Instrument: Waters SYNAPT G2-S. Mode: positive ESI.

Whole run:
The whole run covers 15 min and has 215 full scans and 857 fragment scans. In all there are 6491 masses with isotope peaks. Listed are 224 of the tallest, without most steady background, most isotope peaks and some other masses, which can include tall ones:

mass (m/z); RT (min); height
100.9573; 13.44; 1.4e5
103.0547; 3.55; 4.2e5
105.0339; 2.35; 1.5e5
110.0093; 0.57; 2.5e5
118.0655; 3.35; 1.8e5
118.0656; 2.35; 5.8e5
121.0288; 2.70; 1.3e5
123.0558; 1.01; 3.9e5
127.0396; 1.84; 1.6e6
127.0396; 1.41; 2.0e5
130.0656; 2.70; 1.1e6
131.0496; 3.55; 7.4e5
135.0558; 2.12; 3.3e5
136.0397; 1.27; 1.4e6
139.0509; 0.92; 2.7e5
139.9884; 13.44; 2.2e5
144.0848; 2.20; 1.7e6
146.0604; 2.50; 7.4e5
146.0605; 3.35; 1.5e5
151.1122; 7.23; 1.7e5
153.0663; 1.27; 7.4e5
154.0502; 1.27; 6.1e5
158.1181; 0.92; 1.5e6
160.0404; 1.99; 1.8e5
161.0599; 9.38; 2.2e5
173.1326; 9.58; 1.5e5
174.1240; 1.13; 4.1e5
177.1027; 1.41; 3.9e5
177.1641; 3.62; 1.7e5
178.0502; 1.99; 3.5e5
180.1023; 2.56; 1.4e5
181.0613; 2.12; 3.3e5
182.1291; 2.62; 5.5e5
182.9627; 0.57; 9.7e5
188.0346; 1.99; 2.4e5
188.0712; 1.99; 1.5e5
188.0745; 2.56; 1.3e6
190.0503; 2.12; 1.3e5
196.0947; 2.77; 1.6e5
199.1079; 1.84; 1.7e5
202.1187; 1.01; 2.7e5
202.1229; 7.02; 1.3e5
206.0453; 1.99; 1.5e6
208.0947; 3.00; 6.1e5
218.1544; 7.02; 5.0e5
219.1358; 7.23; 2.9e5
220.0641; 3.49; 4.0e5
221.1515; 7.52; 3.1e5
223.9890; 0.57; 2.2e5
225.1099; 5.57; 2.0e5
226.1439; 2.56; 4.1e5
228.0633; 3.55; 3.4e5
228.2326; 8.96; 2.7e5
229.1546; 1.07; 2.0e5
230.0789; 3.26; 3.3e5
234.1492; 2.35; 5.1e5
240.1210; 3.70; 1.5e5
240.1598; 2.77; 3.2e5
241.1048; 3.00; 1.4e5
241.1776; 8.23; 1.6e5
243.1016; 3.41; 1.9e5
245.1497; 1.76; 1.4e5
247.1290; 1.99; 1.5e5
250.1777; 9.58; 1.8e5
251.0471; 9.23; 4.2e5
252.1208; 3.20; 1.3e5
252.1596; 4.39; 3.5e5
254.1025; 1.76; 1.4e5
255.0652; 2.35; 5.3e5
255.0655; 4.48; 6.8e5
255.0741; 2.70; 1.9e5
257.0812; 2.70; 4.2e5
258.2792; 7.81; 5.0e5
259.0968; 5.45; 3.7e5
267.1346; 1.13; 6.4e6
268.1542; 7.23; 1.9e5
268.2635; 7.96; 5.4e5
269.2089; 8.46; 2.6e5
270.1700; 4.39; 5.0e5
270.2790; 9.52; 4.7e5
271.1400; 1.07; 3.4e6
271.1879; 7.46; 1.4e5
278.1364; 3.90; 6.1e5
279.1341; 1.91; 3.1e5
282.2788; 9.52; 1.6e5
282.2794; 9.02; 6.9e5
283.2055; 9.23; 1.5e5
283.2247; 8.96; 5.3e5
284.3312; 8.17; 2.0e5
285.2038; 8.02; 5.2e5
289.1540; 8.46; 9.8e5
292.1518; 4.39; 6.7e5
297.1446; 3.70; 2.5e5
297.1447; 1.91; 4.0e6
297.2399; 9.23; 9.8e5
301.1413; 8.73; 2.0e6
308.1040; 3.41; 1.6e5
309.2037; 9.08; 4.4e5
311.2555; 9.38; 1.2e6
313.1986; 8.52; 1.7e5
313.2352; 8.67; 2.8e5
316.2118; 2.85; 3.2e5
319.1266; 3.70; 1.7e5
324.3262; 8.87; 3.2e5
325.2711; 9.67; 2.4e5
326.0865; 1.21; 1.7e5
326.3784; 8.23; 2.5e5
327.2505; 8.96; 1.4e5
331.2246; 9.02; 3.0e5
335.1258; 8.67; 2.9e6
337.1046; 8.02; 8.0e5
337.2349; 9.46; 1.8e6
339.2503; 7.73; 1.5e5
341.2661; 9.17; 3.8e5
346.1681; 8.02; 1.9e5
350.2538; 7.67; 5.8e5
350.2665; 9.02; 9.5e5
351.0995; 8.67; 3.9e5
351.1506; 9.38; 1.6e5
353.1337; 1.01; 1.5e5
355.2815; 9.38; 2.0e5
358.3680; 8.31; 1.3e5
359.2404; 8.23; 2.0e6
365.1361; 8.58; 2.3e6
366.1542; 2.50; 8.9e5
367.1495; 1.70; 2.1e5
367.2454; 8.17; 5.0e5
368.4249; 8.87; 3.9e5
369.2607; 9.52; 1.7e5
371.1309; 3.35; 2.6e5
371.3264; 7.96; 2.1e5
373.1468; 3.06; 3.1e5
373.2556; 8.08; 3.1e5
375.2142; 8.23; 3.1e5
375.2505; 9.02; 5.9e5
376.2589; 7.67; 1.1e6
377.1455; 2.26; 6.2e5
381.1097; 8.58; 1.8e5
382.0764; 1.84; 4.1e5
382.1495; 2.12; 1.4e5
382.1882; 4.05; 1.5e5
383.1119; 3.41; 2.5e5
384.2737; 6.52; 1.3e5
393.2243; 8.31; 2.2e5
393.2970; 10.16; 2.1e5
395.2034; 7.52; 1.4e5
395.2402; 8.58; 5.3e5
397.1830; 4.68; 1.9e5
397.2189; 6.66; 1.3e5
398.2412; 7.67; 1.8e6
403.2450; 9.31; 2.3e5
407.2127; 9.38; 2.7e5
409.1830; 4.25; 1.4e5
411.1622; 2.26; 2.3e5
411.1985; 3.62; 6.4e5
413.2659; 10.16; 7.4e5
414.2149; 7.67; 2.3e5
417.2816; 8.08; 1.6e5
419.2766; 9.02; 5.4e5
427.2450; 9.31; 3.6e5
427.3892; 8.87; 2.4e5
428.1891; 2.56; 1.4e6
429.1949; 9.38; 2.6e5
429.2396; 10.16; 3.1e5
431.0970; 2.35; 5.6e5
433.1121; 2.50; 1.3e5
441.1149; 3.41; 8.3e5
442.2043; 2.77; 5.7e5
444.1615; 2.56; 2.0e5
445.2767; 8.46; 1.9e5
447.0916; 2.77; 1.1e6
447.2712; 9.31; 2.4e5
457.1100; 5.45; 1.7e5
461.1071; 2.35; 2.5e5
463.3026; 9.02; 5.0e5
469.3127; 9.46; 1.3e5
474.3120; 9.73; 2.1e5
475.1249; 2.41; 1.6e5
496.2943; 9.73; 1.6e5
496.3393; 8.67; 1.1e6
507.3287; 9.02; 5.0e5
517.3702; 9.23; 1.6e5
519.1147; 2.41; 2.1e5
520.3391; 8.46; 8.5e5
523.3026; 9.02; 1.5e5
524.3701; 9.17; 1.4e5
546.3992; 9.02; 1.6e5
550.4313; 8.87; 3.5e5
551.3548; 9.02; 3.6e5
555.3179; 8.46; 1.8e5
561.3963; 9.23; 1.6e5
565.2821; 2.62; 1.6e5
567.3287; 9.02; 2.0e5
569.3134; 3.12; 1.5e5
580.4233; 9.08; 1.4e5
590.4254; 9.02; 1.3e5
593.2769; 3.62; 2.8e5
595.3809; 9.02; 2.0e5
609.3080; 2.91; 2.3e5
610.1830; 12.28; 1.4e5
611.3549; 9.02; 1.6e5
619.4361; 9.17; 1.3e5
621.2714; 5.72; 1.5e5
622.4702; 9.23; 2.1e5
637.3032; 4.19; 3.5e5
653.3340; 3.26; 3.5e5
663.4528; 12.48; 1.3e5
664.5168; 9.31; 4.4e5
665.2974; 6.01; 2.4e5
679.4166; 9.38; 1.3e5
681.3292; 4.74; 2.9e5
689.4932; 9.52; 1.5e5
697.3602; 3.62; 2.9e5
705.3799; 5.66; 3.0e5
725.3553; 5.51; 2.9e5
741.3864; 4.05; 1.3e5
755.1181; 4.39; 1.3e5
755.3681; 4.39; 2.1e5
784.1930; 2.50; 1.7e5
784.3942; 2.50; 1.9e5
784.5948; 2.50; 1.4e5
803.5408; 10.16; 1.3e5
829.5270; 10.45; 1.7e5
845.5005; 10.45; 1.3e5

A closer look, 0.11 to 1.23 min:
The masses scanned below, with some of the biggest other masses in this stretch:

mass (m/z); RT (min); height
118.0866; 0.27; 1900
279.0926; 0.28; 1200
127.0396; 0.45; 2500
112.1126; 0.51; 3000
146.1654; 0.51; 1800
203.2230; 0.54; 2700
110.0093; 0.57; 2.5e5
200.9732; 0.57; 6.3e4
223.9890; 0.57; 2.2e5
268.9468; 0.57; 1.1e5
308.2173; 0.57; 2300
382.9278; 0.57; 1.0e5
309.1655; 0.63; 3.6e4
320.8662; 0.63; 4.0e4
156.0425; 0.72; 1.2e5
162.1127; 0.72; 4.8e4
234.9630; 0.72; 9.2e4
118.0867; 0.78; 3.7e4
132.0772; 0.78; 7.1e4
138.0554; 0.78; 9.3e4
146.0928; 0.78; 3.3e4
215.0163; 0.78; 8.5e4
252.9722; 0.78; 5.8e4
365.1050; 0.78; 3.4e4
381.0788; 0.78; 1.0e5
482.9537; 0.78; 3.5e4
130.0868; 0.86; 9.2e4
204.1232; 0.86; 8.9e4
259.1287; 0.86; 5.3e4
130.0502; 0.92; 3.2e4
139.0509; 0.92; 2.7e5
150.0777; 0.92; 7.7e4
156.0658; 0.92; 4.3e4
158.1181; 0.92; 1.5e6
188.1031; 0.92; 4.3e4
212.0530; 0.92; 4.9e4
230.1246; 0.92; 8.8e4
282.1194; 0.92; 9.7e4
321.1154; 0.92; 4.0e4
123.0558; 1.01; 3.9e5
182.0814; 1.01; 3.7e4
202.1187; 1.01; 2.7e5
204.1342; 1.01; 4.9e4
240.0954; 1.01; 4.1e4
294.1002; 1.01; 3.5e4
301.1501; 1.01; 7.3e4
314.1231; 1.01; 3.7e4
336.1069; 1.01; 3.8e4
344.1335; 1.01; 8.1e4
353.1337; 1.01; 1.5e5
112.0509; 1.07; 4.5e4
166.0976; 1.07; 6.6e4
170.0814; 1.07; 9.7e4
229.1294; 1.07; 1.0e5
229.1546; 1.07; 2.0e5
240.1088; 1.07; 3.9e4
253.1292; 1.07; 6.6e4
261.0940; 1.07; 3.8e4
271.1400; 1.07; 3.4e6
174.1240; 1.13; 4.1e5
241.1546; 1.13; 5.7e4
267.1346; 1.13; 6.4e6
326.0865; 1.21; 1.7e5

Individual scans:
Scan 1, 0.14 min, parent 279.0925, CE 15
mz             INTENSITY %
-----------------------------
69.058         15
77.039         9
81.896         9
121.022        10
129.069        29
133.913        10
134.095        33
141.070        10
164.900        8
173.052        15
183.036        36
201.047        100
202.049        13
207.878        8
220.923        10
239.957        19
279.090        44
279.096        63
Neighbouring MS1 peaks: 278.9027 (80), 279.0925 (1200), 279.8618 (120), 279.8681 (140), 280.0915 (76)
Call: Likely Triphenylphosphine oxide, O=P(c1ccccc1)(c1ccccc1)c1ccccc1 (C18H15OP, [M+H]+). Estimated probability 0.84. Likely class: Benzene and substituted derivatives.
Fragment ions:
  201.047 = C12H10OP+ (C6H6 lost)
  279.096 = C18H16OP+ (precursor)
Ranked candidates for C18H15OP [M+H]+:
  Triphenylphosphine oxide, O=P(c1ccccc1)(c1ccccc1)c1ccccc1 0.84
  other 0.16

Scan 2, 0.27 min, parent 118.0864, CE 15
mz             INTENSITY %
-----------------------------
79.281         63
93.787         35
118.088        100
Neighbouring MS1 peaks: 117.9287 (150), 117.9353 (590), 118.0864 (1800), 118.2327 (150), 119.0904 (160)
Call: Best ion formula, uncertain: C5H12NO2+. This scan alone may not settle the call.

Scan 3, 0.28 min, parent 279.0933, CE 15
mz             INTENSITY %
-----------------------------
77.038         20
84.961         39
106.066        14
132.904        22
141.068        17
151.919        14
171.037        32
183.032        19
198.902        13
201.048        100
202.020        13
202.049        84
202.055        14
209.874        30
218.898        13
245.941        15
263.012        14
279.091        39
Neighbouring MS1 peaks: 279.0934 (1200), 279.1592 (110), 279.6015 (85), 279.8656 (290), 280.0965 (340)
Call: [M+H]+ of C18H15OP; best candidate, uncertain: Triphenylphosphine oxide, O=P(c1ccccc1)(c1ccccc1)c1ccccc1. Some main peaks are unassigned, so the spectrum may be mixed. The spectrum may be mixed.

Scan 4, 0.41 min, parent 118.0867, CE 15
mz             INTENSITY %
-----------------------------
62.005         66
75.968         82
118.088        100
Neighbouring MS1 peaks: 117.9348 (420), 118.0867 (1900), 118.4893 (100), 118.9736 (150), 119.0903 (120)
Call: Best ion formula, uncertain: C5H12NO2+. This scan alone may not settle the call. Some main peaks are unassigned, so the spectrum may be mixed.

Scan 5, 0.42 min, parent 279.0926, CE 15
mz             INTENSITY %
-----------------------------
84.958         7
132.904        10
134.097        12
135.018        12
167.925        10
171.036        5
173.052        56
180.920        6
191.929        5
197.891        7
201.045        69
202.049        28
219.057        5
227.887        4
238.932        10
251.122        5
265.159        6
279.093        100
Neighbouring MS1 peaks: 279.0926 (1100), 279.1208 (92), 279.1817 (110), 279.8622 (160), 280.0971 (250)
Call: The ion is C18H16OP+.

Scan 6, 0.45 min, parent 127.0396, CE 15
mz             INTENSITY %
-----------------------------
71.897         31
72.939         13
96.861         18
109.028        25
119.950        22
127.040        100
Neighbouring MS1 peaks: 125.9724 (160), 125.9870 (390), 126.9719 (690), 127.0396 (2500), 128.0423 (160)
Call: Best ion formula, uncertain: C6H7O3+.

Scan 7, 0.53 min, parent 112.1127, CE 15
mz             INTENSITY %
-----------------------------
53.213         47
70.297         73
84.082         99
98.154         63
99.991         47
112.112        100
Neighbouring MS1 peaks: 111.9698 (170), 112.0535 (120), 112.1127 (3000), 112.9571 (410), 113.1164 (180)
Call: The ion is C7H14N+. Possibly formed in the source. Some main peaks are unassigned, so the spectrum may be mixed.

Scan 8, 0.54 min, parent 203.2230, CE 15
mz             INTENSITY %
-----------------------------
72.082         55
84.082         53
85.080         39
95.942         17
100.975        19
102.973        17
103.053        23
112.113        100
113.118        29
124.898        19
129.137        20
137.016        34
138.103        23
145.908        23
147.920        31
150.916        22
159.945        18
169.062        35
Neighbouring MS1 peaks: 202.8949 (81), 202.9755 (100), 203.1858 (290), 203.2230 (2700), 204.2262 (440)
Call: Best ion formula, uncertain: C10H27N4+. Some main peaks are unassigned, so the spectrum may be mixed.

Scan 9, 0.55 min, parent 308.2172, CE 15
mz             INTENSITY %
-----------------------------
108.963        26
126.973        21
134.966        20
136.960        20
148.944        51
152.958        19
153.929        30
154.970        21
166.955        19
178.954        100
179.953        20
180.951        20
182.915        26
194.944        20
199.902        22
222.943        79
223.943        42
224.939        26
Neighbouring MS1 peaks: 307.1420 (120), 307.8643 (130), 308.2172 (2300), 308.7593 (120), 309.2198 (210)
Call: Formula: undetermined. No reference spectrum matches.

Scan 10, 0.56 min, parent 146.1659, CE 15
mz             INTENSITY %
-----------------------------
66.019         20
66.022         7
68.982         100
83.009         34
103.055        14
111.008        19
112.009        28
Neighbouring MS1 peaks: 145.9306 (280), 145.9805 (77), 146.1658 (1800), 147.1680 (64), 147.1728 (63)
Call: Formula: undetermined. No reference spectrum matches.

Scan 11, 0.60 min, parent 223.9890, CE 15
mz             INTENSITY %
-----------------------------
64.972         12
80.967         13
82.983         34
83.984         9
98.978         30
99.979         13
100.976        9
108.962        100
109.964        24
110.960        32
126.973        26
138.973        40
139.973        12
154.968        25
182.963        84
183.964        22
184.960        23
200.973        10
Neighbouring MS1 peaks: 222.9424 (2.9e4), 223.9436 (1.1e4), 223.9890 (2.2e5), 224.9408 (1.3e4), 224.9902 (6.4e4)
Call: Reads as inorganic or metal-containing ion. Estimated probability 0.80.

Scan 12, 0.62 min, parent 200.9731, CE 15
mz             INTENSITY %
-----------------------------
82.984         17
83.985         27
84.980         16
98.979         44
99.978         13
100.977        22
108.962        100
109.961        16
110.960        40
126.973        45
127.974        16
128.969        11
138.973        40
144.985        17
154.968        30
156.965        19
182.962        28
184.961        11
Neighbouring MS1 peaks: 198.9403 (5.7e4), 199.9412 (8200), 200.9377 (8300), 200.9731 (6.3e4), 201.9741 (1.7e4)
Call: Mass differences fit H2O to 182.962, CH2O2 to 154.968, C2H2O3 to 126.973. Formula: undetermined. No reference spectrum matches.

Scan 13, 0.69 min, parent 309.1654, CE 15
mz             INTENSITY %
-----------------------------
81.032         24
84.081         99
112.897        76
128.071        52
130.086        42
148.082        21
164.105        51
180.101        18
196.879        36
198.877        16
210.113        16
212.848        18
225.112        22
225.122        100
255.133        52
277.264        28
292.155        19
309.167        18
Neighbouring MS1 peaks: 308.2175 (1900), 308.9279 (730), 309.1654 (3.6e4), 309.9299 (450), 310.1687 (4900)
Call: [M+H]+ of C12H24N2O7; best candidate, uncertain: fructosyl-lysine, NC(CCCCNCC(=O)C(O)C(O)C(O)CO)C(=O)O. This scan alone may not settle the call. Estimated probability 0.54.
Fragment ions:
  84.081 = C5H10N+
  128.071 = C6H10NO2+ (C6H15NO5 lost)
  130.086 = C6H12NO2+ (C6H13NO5 lost)
  210.113 = C11H16NO3+
  255.133 = C12H19N2O4+ (3 H2O lost)
  309.167 = C12H25N2O7+ (precursor)
Ranked candidates for C12H24N2O7 [M+H]+:
  fructosyl-lysine, NC(CCCCNCC(=O)C(O)C(O)C(O)CO)C(=O)O 0.54
  other 0.46

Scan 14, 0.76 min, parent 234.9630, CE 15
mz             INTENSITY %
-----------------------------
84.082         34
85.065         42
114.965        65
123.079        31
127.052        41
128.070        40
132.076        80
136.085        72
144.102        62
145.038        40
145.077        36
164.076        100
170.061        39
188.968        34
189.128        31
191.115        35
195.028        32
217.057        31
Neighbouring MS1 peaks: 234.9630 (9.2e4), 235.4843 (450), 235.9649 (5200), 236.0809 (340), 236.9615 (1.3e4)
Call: Formula: undetermined. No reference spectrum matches.

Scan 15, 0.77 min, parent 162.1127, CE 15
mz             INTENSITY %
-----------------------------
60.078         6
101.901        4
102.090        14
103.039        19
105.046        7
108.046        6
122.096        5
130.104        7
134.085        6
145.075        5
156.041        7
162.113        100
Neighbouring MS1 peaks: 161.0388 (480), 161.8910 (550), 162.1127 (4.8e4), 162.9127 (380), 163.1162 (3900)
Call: The ion is C7H16NO3+.

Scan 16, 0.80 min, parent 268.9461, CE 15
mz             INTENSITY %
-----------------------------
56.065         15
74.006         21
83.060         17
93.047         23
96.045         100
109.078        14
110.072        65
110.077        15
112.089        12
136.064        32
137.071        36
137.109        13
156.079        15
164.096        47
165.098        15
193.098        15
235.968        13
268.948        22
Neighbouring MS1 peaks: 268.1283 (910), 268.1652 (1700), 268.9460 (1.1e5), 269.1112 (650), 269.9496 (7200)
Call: Formula: undetermined. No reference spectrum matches.

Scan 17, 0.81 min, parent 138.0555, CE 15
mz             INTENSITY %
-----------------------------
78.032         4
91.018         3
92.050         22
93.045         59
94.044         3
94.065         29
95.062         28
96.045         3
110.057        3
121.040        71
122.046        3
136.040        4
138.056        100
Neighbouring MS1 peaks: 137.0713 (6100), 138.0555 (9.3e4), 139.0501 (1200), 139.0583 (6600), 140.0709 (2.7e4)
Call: The ion is C7H8NO2+. Some main peaks are unassigned, so the spectrum may be mixed.

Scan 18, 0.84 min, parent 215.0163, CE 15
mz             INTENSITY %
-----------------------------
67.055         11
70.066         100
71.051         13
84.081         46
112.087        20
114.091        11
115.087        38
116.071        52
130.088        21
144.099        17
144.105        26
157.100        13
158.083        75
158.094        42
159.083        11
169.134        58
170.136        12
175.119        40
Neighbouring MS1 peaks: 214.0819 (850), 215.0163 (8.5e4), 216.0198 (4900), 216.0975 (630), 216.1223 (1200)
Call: Formula: undetermined. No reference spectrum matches.

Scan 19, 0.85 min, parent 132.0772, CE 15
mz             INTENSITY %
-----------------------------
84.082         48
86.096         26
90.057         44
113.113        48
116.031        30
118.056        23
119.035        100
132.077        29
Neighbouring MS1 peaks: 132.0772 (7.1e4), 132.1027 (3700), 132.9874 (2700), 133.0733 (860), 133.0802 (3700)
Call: Low-mass fragments fit 90.057 C3H8NO2+. Formula: undetermined. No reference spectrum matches.

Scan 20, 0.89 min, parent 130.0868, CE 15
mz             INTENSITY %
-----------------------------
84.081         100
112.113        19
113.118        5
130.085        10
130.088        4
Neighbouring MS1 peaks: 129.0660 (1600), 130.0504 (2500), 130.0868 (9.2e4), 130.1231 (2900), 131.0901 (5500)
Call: Ion C6H12NO2+, likely [M+H]+ of C6H11NO2; structure open. Estimated probability 0.99.
Fragment ions:
  84.081 = C5H10N+ (CH2O2 lost)
  130.088 = C6H12NO2+ (precursor)
Ranked candidates for C6H11NO2 [M+H]+:
  Pipecolic acid, O=C(O)C1CCCCN1 0.17
  cycloleucine, NC1(C(=O)O)CCCC1 0.04
  other 0.79

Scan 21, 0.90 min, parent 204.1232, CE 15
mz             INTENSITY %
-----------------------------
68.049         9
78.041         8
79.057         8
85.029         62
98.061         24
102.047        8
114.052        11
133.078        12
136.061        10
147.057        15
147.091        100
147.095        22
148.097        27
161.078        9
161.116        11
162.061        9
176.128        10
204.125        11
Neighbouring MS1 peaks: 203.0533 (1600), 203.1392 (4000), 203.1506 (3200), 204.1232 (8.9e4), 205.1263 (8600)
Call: Best ion formula, uncertain: C9H18NO4+. Estimated probability 0.67.
Fragment ions:
  68.049 = C4H6N+ (C5H12O4 lost)
  85.029 = C4H5O2+ (C5H13NO2 lost)
  98.061 = C5H8NO+ (C4H10O3 lost)
  136.061 = C4H10NO4+ (C5H8 lost)
  176.128 = C8H18NO3+ (CO lost)
  204.125 = C9H18NO4+ (precursor)

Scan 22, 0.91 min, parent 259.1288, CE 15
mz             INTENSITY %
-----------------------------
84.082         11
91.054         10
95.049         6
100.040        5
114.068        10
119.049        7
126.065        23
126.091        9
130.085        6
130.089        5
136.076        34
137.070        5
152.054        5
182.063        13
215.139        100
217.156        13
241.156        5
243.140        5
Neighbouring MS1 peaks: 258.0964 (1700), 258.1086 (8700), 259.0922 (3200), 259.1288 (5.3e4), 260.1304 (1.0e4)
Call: Mass differences fit CO2 to 215.139. Formula candidates: C11H19N2O5+, score 0.69. Top candidate: [M+H]+ of C11H18N2O5. Assuming C11H19N2O5+: peaks explained: 215.139 C10H19N2O3+, 137.070 C7H9N2O+, 136.076 C8H10NO+, 126.091 C7H12NO+, 119.049 C8H7O+, 100.040 C4H6NO2+, 95.049 C6H7O+, 91.054 C7H7+, 84.082 C5H10N+. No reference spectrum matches.

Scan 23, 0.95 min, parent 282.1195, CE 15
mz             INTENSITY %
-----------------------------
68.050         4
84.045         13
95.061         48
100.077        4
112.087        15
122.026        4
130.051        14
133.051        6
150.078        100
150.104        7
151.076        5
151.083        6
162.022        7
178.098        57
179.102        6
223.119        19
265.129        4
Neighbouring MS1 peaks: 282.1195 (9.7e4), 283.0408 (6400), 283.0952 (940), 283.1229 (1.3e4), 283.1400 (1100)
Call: Best ion formula, uncertain: C11H16N5O4+. Estimated probability 0.86. Likely class: Purine nucleosides.
Fragment ions:
  68.050 = C4H6N+
  84.045 = C4H6NO+ (C7H10N4O3 lost)
  95.061 = C5H7N2+ (C6H9N3O4 lost)
  100.077 = C5H10NO+ (C6H6N4O3 lost)
  112.087 = C5H10N3+ (C6H6N2O4 lost)
  130.051 = C5H8NO3+ (C6H8N4O lost)
  150.078 = C6H8N5+ (C5H8O4 lost)
  150.104 = C8H12N3+ (C3H4N2O4 lost)
  178.098 = C9H12N3O+ (C2H4N2O3 lost)
  223.119 = C10H15N4O2+ (CHNO2 lost)

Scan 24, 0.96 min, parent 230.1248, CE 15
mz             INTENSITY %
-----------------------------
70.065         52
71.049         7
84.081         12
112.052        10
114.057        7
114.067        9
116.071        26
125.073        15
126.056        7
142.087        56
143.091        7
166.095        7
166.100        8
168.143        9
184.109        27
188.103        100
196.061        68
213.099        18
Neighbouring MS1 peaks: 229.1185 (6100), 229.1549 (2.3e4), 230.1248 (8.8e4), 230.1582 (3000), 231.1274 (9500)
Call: Best ion formula, uncertain: C8H16N5O3+. Estimated probability 0.57.
Fragment ions:
  70.065 = C4H8N+ (C4H8N4O3 lost)
  71.049 = C4H7O+ (C4H9N5O2 lost)
  84.081 = C5H10N+ (C3H6N4O3 lost)
  112.052 = C4H6N3O+ (C4H10N2O2 lost)
  114.067 = C4H8N3O+ (C4H8N2O2 lost)
  116.071 = C5H10NO2+ (C3H6N4O lost)
  125.073 = C6H9N2O+ (C2H7N3O2 lost)
  126.056 = C6H8NO2+ (C2H8N4O lost)
  188.103 = C7H14N3O3+ (CH2N2 lost)
  213.099 = C8H13N4O3+ (NH3 lost)

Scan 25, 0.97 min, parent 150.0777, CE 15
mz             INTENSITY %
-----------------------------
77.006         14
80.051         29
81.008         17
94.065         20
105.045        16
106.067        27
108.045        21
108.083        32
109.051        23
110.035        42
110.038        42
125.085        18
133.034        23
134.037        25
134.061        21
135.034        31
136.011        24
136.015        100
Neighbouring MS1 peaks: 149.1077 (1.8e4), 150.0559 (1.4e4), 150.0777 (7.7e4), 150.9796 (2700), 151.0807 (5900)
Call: Elutes with scan 23, whose fragments include this mass, so it may be a piece formed before the scan. Without that clue: Best ion formula, uncertain: C6H8N5+. This spectrum alone may not be enough to confirm it. Some main peaks are unassigned, so the spectrum may be mixed.

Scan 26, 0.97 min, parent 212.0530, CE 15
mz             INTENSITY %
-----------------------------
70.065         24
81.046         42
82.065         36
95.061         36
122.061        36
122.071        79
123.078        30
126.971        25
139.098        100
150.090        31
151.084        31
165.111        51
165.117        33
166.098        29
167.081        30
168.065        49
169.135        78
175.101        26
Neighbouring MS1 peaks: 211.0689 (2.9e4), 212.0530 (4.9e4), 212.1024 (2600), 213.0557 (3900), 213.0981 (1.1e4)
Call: Mass differences fit CO2 to 168.065. Low-mass fragments fit 70.065 C4H8N+. Commonly read as 70.065 (proline immonium), though other structures fit. Formula: undetermined. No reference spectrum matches.

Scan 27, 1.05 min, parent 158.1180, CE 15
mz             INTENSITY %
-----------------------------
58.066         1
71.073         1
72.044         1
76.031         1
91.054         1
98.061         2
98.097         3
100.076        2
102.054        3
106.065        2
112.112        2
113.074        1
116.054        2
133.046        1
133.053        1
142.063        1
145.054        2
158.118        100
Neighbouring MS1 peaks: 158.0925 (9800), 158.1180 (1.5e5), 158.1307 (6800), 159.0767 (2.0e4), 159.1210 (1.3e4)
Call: The ion is C8H16NO2+. Estimated probability 0.92.
Fragment ions:
  58.066 = C3H8N+ (C5H8O2 lost)
  72.044 = C3H6NO+ (C5H10O lost)
  91.054 = C7H7+
  98.061 = C5H8NO+ (C3H8O lost)
  98.097 = C6H12N+ (C2H4O2 lost)
  100.076 = C5H10NO+ (C3H6O lost)
  102.054 = C4H8NO2+ (C4H8 lost)
  106.065 = C7H8N+
  112.112 = C7H14N+ (CH2O2 lost)
  158.118 = C8H16NO2+ (precursor)

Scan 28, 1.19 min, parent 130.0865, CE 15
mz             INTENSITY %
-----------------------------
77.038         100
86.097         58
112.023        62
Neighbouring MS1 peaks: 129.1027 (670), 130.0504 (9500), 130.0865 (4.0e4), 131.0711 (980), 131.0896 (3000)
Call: The ion is C6H12NO2+. Estimated probability 0.98.
Fragment ions:
  77.038 = C6H5+ (2 H2O + NH3 lost)
  86.097 = C5H12N+ (CO2 lost)

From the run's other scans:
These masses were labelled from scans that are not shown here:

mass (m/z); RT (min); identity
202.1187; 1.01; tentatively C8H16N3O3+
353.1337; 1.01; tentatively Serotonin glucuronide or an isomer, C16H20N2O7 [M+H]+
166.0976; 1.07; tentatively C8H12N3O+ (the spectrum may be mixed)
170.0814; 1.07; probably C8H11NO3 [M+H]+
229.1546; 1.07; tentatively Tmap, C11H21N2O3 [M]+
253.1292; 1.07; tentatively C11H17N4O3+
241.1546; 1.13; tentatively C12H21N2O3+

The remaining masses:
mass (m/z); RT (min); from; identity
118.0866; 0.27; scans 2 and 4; tentatively C5H12NO2+
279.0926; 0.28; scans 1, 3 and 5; likely Triphenylphosphine oxide, C18H15OP [M+H]+, usually a lab contaminant
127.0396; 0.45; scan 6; tentatively C6H7O3+
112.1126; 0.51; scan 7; probably C7H14N+ (the spectrum may be mixed)
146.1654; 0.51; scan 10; unknown
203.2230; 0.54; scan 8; tentatively C10H27N4+ (the spectrum may be mixed)
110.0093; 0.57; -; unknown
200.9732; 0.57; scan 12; unknown
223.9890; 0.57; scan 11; probably an inorganic or metal-containing ion
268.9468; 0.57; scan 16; unknown
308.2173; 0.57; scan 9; unknown
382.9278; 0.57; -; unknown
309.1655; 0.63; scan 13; tentatively fructosyl-lysine, C12H24N2O7 [M+H]+
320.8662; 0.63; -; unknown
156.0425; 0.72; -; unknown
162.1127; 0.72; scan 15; probably C7H16NO3+
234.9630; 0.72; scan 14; unknown
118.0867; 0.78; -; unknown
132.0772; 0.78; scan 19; unknown
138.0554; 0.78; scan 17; probably C7H8NO2+ (the spectrum may be mixed)
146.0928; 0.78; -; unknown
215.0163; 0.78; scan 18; unknown
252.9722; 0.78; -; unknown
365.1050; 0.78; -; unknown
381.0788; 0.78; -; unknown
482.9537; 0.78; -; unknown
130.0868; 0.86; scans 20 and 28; probably C6H11NO2 [M+H]+
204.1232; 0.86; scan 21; tentatively C9H18NO4+
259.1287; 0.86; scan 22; unknown
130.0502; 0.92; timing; probably an in-source fragment of the molecule that gives 282.1194 (tentatively C11H16N5O4+)
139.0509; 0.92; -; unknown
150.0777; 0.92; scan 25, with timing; C6H8N5+, probably an in-source fragment of the molecule that gives 282.1194 (tentatively C11H16N5O4+)
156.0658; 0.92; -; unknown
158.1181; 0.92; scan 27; C8H16NO2+
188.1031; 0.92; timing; probably an in-source fragment of the molecule that gives 230.1246 (tentatively C8H16N5O3+)
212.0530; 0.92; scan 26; unknown
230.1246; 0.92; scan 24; tentatively C8H16N5O3+
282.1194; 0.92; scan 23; tentatively C11H16N5O4+
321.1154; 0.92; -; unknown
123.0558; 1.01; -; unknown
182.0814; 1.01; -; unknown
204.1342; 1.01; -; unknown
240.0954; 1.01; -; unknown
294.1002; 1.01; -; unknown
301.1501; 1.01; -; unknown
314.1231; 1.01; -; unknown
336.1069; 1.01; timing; probably [M+H-NH3]+ of the molecule that gives 353.1337 (tentatively Serotonin glucuronide or an isomer)
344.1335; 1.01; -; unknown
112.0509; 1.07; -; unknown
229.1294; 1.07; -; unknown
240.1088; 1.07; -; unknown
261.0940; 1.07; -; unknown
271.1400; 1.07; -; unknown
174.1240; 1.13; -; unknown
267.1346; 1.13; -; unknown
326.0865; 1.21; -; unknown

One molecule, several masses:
- At 1.01 min, 2 masses probably come from one molecule, tentatively Serotonin glucuronide or an isomer (C16H20N2O7): 353.1337 [M+H]+ and 336.1069 [M+H-NH3]+.